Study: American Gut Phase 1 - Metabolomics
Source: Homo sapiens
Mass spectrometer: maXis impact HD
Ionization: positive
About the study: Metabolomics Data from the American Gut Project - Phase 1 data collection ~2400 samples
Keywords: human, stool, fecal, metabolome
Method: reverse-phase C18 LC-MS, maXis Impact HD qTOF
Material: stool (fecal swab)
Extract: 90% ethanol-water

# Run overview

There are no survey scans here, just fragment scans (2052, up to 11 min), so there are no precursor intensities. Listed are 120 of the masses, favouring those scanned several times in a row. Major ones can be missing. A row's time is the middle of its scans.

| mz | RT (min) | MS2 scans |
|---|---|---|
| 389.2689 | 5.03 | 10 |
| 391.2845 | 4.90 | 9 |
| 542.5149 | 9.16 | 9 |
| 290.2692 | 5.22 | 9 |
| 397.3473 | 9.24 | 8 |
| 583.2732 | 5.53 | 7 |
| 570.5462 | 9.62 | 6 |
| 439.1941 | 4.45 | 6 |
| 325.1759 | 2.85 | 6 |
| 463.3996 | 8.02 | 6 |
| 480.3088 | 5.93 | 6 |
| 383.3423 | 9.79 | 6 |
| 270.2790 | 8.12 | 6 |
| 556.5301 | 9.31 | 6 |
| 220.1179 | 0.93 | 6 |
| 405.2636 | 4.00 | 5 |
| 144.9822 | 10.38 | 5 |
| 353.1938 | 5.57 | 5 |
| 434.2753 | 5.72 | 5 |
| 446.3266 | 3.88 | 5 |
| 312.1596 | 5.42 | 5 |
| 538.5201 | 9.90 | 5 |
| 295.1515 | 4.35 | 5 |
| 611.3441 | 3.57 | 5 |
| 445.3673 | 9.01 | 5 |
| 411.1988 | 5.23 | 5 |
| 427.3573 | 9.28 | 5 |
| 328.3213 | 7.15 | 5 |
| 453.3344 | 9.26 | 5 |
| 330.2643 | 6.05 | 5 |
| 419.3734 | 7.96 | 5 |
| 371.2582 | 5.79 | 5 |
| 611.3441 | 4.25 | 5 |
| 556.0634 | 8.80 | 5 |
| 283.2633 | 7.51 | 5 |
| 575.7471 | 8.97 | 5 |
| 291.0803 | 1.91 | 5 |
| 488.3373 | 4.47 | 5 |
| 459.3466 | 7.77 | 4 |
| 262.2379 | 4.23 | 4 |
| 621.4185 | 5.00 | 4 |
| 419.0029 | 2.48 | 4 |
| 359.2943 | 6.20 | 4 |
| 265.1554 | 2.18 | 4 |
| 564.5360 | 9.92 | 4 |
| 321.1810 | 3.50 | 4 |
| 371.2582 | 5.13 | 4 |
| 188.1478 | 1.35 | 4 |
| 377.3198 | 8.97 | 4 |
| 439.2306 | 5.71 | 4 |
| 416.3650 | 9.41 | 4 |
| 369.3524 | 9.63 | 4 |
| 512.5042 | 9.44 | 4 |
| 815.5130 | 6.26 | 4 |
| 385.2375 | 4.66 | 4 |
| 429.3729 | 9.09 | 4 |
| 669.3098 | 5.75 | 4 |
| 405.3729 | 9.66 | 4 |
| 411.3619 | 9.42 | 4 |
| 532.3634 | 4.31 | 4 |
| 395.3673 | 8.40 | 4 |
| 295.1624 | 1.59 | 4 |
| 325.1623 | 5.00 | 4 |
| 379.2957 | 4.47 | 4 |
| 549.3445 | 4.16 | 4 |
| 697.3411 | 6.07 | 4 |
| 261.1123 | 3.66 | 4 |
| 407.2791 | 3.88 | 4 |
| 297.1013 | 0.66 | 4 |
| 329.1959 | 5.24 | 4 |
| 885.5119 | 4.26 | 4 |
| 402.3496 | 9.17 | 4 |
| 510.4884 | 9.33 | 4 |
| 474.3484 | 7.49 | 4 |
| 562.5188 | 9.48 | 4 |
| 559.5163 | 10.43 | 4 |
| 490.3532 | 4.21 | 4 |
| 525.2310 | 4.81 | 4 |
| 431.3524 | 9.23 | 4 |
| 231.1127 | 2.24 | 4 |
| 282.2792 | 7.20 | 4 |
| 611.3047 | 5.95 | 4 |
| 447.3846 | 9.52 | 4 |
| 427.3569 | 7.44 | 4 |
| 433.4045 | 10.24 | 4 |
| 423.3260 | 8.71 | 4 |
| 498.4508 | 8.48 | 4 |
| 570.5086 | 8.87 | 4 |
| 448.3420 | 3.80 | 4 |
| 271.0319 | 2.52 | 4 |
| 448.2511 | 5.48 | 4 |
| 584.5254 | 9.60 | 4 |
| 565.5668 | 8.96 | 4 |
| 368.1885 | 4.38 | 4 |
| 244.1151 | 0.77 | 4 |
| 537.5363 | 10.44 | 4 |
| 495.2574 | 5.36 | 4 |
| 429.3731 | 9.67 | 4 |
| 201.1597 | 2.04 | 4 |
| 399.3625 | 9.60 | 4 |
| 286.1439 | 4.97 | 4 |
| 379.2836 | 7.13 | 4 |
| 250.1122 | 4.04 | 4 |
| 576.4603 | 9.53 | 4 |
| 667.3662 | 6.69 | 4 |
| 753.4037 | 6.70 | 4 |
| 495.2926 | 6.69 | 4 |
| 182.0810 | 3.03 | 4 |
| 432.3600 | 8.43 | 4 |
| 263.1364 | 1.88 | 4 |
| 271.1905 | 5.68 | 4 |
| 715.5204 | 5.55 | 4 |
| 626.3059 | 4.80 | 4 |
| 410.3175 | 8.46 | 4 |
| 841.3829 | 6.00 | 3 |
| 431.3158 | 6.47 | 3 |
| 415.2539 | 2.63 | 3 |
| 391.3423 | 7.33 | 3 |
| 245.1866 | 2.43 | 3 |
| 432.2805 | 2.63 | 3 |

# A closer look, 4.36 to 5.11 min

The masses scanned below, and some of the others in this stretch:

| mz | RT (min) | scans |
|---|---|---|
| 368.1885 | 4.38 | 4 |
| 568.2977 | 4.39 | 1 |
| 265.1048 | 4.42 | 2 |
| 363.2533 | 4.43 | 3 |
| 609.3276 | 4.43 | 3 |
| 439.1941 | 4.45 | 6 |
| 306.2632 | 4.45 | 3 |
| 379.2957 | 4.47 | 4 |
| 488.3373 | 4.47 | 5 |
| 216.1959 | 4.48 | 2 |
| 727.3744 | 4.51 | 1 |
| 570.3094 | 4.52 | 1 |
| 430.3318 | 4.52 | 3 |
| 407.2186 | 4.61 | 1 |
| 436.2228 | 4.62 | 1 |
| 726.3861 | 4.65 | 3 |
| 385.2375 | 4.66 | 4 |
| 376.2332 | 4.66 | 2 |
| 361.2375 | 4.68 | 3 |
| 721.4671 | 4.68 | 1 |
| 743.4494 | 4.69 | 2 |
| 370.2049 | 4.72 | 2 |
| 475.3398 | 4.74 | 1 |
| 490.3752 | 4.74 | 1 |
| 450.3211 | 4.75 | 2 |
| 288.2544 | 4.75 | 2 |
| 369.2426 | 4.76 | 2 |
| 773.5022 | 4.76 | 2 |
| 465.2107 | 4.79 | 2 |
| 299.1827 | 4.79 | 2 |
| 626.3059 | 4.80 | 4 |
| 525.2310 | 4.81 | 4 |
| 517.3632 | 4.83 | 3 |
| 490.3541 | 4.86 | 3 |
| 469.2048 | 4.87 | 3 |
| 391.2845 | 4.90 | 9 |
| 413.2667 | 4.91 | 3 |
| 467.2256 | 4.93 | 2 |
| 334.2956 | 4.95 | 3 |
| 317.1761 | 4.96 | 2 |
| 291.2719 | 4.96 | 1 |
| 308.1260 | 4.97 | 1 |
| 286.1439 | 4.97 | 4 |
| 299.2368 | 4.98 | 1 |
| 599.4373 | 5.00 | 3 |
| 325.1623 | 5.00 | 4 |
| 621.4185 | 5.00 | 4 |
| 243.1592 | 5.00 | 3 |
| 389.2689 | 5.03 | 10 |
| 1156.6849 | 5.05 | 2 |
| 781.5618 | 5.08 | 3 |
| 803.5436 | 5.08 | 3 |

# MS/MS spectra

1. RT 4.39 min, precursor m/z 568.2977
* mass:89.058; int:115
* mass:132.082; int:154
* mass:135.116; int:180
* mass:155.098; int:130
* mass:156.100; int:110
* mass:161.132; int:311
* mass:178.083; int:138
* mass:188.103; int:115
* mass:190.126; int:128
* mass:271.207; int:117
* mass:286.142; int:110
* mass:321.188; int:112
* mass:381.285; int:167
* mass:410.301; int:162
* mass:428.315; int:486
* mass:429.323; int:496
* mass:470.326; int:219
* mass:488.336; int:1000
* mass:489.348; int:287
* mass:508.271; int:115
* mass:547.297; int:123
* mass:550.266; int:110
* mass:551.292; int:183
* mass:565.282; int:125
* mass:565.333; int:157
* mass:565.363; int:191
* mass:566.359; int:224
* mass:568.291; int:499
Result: By mass alone: 161.132 C12H17+, 135.116 C10H15+. No confident formula. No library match.

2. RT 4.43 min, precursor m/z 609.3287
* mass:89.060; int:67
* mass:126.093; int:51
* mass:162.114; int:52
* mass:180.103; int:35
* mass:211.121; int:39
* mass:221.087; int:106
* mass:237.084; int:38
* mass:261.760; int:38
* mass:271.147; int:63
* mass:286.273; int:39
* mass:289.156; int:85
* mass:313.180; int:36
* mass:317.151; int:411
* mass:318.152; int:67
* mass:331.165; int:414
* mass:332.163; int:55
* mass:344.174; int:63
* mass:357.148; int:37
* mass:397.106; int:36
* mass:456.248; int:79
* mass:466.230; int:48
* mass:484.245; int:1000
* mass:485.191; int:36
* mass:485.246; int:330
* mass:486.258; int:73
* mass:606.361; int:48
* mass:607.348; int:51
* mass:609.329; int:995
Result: Fragment formulas: 331.165 C18H23N2O4+, 221.087 C6H13N4O5+. C33H45N4O7+; most likely C33H44N4O7 as [M+H]+. No structure assigned. Class: Tetrapyrroles and derivatives.

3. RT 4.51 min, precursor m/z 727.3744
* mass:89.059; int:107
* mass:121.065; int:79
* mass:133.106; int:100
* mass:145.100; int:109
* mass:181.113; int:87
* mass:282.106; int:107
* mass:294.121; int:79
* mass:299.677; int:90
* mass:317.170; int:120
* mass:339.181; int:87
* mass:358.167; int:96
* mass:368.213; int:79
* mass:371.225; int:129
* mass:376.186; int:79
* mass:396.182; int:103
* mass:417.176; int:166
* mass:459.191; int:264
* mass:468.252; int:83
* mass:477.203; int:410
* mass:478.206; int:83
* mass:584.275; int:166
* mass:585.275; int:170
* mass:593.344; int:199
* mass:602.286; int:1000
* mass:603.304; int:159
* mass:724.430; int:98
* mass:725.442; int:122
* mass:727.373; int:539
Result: By mass alone: 89.059 C4H9O2+. No confident formula. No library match.

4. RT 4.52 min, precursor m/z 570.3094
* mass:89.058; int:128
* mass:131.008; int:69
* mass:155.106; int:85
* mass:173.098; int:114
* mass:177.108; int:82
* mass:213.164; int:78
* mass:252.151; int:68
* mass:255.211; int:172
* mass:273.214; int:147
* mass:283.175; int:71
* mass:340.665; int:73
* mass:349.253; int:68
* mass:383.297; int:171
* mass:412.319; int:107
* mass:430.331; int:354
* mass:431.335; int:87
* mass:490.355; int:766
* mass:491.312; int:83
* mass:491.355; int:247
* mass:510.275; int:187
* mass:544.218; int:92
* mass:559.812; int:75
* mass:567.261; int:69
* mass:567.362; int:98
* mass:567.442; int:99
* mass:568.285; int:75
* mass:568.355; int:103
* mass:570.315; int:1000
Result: By mass alone: 155.106 C9H15O2+. No confident formula. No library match.

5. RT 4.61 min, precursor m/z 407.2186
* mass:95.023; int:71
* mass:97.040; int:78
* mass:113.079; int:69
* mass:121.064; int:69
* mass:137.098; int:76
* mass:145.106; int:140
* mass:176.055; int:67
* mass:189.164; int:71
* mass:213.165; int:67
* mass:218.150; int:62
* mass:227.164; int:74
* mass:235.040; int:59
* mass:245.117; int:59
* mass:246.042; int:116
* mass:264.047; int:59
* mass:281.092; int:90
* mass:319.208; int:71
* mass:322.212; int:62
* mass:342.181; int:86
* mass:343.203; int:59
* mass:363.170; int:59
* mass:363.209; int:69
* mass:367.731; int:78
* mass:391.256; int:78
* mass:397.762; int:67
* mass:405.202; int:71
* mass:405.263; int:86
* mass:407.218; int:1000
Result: Ion formula probably C24H32NaO4+. This scan alone may not settle the call.

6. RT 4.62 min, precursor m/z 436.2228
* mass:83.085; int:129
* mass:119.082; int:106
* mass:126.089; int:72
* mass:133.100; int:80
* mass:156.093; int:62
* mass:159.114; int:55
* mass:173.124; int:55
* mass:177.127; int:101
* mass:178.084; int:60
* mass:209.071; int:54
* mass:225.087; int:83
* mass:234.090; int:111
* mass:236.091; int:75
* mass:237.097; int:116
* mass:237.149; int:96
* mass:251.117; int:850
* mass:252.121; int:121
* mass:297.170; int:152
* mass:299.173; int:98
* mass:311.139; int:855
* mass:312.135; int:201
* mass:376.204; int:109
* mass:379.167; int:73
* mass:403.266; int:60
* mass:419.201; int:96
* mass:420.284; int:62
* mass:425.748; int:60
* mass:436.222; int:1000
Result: Fragment formulas: 311.139 C18H19N2O3+, 251.117 C16H15N2O+, 234.090 C16H12NO+, 83.085 C6H11+. Ion formula probably C25H30N3O4+.

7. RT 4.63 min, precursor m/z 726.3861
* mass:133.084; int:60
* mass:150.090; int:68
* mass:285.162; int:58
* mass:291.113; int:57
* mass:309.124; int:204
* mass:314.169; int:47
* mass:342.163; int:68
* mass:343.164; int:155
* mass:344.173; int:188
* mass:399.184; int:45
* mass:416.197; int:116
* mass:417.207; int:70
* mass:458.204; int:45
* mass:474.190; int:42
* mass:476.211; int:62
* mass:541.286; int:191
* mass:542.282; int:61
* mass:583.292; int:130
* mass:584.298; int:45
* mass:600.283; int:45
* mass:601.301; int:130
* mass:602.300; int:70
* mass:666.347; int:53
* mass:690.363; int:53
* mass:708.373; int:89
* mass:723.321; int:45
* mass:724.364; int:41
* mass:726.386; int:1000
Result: Assigned product ions: 708.373 C32H52FN9O6P+, 602.300 C29H42FN7O4P+. Best formula C32H53FN9O7P as [M+H]+; not identified further.

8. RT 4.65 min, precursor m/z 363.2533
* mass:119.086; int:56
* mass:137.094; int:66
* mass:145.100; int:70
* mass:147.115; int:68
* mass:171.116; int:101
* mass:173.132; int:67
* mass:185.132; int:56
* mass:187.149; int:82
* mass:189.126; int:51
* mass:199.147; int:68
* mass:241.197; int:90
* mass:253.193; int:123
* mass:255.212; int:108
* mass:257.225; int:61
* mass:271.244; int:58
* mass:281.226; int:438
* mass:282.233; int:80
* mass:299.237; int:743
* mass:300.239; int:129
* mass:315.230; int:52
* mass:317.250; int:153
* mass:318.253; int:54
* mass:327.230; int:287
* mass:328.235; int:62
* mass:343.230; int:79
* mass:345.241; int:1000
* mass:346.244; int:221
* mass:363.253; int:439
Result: C22H35O4+; most likely C22H34O4 as [M+H]+. No structure assigned.

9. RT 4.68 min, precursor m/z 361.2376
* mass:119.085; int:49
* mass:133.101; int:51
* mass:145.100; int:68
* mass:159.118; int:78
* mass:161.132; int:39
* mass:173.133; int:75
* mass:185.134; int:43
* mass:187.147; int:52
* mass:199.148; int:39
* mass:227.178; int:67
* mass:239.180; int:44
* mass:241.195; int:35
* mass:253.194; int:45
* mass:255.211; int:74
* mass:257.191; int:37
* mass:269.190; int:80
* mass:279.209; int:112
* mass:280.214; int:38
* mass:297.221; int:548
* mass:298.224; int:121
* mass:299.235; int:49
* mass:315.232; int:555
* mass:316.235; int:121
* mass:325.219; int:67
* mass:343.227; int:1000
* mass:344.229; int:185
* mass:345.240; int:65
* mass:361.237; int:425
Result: Assigned ions: 343.227 C22H31O3+, 297.221 C21H29O+, 279.209 C21H27+. C22H33O4+; most likely C22H32O4 as [M+H]+. No structure assigned.
Chance of each structure for C22H32O4 [M+H]+:
  CC(C(=O)O)C1CCC2C3CCC4CC5CCC4(C)C3(O5)C(=O)CC12C (0.10)
  CC(=O)C1(O)CCC2C3CC=C4CC(OC=O)CCC4(C)C3CCC21C (0.03)
  CC(=O)C1(C(=O)O)CCC2C3CC=C4CC(O)CCC4(C)C3CCC21C (0.03)
  something else (0.84)

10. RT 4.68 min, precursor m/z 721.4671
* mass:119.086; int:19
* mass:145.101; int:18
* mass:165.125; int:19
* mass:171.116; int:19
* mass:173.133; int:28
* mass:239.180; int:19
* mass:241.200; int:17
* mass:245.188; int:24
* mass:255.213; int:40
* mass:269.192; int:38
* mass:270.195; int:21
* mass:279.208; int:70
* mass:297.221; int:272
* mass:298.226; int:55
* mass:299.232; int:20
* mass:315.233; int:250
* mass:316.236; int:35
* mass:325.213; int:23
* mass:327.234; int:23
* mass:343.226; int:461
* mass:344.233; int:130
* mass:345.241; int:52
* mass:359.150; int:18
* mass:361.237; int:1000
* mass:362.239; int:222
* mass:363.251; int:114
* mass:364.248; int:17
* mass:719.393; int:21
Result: Elutes with scan 9, and the two masses fit one molecule, C22H32O4, as [M+H]+ there and [2M+H]+ here. The ion is then C44H65O8+.

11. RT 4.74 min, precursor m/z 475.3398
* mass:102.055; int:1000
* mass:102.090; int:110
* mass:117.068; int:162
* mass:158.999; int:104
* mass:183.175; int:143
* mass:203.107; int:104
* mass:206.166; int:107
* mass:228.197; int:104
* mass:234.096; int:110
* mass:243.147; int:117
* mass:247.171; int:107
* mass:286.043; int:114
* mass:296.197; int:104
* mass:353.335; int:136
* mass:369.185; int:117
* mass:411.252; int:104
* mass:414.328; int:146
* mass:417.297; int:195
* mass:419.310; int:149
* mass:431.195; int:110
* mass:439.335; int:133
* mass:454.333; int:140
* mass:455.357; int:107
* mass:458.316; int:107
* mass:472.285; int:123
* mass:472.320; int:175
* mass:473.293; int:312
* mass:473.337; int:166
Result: Ion formula probably C29H47O5+. This scan alone may not settle the call. Some main peaks are unassigned, so the spectrum may be mixed.

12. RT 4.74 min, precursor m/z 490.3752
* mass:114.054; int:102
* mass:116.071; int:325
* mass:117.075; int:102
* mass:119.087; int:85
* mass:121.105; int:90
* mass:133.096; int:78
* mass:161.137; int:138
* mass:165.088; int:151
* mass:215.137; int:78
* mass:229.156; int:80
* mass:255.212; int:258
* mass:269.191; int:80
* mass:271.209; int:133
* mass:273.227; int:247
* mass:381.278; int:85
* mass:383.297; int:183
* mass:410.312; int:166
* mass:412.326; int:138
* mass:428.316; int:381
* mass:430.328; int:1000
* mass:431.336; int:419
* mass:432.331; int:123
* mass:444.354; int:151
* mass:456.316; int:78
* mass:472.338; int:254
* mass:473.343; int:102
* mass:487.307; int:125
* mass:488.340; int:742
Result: Mass differences fit C6H6 to 412.326. By mass alone: 116.071 C5H10NO2+. No confident formula. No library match.

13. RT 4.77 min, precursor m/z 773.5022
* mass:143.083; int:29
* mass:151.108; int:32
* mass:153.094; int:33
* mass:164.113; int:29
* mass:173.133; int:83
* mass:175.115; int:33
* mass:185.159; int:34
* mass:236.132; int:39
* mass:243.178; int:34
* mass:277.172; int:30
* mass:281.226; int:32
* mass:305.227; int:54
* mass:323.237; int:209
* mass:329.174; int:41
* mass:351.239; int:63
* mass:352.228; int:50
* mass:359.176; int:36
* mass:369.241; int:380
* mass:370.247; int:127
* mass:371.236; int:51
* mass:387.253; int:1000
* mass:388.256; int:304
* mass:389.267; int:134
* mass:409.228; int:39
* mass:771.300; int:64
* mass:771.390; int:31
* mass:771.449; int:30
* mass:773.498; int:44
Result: Assigned ions: 389.267 C24H37O4+, 387.253 C24H35O4+, 371.236 C27H31O+, 369.241 C24H33O3+, 329.174 C20H25O4+, 323.237 C23H31O+. Composition C48H69O8+; not identified further. Class: Steroids and steroid derivatives.

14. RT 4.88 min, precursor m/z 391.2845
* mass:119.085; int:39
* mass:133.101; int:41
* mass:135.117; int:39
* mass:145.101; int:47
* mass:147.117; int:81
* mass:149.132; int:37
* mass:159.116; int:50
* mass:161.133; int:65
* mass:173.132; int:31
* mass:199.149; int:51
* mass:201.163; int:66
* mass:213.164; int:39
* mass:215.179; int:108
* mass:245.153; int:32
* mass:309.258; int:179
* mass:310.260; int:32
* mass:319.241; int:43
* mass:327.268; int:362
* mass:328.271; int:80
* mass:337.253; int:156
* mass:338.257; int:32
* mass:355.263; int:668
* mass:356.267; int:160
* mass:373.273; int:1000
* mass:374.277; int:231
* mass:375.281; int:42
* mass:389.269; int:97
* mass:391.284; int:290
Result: The precursor loses H2O (water) to 373.273, H4O2 (two waters) to 355.263. [M+H]+ of C24H38O4. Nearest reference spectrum 12-Ketolithocholic acid, CC(CCC(=O)O)C1CCC2C3CCC4CC(O)CCC4(C)C3CC(=O)C12C; the fit is partial, so an isomer is as likely. Class: Lipids and lipid-like molecules > Steroids and steroid derivatives.

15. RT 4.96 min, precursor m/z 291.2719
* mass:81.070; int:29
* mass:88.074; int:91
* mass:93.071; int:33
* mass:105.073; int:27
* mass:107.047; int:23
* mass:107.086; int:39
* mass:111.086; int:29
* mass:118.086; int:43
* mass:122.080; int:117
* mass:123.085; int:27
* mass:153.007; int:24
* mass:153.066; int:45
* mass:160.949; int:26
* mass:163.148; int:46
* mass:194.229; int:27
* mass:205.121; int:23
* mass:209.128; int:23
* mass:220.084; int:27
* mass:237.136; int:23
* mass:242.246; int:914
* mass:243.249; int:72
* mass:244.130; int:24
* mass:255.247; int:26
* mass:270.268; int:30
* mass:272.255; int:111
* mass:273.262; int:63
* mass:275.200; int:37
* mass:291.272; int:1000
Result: Ion formula probably C16H36NO3+. The selected precursor is its M+1 isotope peak.

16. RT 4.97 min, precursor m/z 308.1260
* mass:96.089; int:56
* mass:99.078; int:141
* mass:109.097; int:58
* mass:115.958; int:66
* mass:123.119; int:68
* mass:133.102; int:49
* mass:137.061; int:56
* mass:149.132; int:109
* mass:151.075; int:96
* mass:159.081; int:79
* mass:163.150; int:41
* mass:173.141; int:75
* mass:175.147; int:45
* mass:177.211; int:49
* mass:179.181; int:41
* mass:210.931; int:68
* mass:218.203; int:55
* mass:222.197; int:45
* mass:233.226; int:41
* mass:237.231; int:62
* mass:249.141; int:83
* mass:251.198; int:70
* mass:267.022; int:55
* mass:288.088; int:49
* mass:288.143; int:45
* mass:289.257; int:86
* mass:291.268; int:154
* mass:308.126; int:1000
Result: Composition C17H19NNaO3+; not identified further. Another ion of the same compound would help confirm this.

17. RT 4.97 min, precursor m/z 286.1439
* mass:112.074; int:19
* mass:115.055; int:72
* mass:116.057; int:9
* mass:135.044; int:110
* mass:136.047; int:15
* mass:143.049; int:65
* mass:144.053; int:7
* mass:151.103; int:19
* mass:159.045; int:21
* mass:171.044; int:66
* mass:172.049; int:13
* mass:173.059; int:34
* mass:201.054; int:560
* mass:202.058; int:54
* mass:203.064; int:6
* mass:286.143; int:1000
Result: The precursor loses C5H11N (piperidine) to 201.054. Neutral formula C17H19NO3 ([M+H]+); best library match Piperine, SMILES c12cc(C=CC=CC(=O)N3CCCCC3)ccc1OCO2. Belongs to Alkaloids and derivatives.

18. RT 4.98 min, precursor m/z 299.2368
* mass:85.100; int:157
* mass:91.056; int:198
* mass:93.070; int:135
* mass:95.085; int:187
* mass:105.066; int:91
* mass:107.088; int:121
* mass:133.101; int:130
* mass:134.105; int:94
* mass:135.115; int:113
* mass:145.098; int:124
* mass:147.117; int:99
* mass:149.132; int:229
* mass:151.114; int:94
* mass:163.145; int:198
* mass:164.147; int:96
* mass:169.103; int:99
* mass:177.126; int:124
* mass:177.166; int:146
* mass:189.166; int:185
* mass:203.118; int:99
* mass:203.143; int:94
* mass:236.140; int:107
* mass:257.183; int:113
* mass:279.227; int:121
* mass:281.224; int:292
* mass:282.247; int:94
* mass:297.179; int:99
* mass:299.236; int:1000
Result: Mass differences fit H2O to 281.224. Assigned ions: 149.132 C11H17+, 95.085 C7H11+, 93.070 C7H9+, 85.100 C6H13+. Composition C21H31O+; not identified further.

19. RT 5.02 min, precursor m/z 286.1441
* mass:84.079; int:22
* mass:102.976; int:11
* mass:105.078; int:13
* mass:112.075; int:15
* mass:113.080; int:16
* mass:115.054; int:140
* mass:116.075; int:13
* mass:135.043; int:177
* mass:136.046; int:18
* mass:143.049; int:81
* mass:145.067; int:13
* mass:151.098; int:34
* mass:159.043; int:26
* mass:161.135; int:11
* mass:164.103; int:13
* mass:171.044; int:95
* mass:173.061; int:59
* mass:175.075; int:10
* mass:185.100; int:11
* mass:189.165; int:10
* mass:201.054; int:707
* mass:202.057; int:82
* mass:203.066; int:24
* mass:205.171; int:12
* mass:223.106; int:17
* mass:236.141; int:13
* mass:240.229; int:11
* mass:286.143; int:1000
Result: Peaks explained: 201.054 C12H9O3+, 135.043 C8H7O2+. Composition C17H20NO3+; not identified further. Class: Benzodioxoles.

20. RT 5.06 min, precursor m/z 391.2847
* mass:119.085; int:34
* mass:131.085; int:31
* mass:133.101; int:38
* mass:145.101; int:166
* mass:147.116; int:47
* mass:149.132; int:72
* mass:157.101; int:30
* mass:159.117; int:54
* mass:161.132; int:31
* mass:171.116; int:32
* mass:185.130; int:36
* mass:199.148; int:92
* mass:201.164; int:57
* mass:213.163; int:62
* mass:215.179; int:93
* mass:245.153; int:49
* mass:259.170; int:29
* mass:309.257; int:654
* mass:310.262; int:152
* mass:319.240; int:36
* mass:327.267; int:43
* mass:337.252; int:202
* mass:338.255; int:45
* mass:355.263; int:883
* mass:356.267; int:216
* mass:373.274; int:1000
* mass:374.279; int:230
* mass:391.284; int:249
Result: The precursor loses H2O (water) to 373.274. [M+H]+ of 12-Ketolithocholic acid (C24H38O4); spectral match. CC(CCC(=O)O)C1CCC2C3CCC4CC(O)CCC4(C)C3CC(=O)C12C Regioisomers cannot be ruled out by MS2. Belongs to Lipids and lipid-like molecules / Steroids and steroid derivatives.

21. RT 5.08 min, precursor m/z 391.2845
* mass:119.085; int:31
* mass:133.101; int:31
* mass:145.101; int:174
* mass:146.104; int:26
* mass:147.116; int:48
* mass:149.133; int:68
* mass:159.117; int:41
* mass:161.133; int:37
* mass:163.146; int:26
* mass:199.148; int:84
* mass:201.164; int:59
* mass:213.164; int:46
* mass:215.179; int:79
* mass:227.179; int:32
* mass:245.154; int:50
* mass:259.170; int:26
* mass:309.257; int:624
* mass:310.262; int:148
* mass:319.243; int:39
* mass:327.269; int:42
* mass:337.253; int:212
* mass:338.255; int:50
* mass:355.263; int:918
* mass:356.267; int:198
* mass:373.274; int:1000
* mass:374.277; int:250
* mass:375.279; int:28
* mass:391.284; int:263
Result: The precursor loses H2O (water) to 373.274, H4O2 (two waters) to 355.263. [M+H]+, C24H38O4, CC(CCC(=O)O)C1CCC2C3CCC4CC(O)CCC4(C)C3CC(=O)C12C, 12-Ketolithocholic acid [level 2]. (Lipids and lipid-like molecules / Steroids and steroid derivatives)

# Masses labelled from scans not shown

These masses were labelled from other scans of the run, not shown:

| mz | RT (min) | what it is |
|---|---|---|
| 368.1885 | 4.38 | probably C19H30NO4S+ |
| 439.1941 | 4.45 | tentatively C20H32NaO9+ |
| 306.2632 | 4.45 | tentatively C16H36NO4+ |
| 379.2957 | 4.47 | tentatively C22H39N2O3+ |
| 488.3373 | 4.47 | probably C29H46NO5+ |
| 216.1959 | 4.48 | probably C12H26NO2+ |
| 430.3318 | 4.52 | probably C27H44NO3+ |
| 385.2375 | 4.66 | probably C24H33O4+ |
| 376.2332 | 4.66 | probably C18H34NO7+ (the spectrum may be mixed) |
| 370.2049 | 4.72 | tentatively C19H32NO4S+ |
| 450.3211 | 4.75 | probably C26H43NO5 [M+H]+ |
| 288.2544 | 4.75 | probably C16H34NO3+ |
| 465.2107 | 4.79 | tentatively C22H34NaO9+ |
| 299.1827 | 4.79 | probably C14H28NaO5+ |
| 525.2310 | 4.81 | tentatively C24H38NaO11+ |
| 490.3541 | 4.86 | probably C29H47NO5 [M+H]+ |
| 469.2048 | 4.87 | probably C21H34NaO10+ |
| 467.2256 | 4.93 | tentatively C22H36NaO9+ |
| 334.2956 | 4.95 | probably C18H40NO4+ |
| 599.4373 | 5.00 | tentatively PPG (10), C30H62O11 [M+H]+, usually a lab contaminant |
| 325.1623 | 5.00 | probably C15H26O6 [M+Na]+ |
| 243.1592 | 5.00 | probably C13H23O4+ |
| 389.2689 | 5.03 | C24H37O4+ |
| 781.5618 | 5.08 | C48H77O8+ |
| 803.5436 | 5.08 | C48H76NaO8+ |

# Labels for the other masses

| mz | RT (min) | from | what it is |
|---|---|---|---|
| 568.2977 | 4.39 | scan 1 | unlabelled |
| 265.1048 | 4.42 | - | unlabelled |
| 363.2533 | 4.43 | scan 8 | probably C22H34O4 [M+H]+ |
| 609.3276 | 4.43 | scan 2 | probably C33H44N4O7 [M+H]+ |
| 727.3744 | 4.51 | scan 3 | unlabelled |
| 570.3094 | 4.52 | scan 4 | unlabelled |
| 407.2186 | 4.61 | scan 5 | tentatively C24H32NaO4+ |
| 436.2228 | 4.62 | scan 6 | tentatively C25H30N3O4+ |
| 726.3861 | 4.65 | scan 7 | probably C32H53FN9O7P [M+H]+ |
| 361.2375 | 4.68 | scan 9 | probably C22H32O4 [M+H]+ |
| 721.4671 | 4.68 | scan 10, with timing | probably [2M+H]+ of the molecule that gives 361.2375 (C22H32O4) |
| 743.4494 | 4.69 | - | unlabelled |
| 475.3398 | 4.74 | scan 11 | tentatively C29H47O5+ (the spectrum may be mixed) |
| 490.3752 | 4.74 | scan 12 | unlabelled |
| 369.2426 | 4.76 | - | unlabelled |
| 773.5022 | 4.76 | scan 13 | C48H69O8+ |
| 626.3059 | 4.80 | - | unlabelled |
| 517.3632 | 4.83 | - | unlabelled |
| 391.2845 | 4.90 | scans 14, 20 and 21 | putatively 12-Ketolithocholic acid, C24H38O4 [M+H]+ |
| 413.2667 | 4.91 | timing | probably [M+Na]+ of the molecule that gives 391.2845 (putatively 12-Ketolithocholic acid) |
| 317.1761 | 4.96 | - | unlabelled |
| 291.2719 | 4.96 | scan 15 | perhaps an isotope peak of C16H36NO3+ |
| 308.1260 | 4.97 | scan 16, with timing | probably [M+Na]+ of the molecule that gives 286.1439 (putatively Piperine) |
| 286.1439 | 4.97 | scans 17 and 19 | putatively Piperine, C17H19NO3 [M+H]+ |
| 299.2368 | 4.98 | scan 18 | probably C21H31O+ |
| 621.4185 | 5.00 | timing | probably [M+Na]+ of the molecule that gives 599.4373 (tentatively PPG (10)), usually a lab contaminant |
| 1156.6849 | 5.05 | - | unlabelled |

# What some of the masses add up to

- At 4.68 min, 2 masses probably come from one molecule, C22H32O4: 361.2375 [M+H]+ and 721.4671 [2M+H]+.
- At 4.90 min, 2 masses probably come from one molecule, putatively 12-Ketolithocholic acid (C24H38O4): 391.2845 [M+H]+ and 413.2667 [M+Na]+.
- At 4.97 min, 2 masses probably come from one molecule, putatively Piperine (C17H19NO3): 286.1439 [M+H]+ and 308.1260 [M+Na]+.
- At 5.00 min, 2 masses probably come from one molecule, tentatively PPG (10) (C30H62O11), usually a lab contaminant: 599.4373 [M+H]+ and 621.4185 [M+Na]+.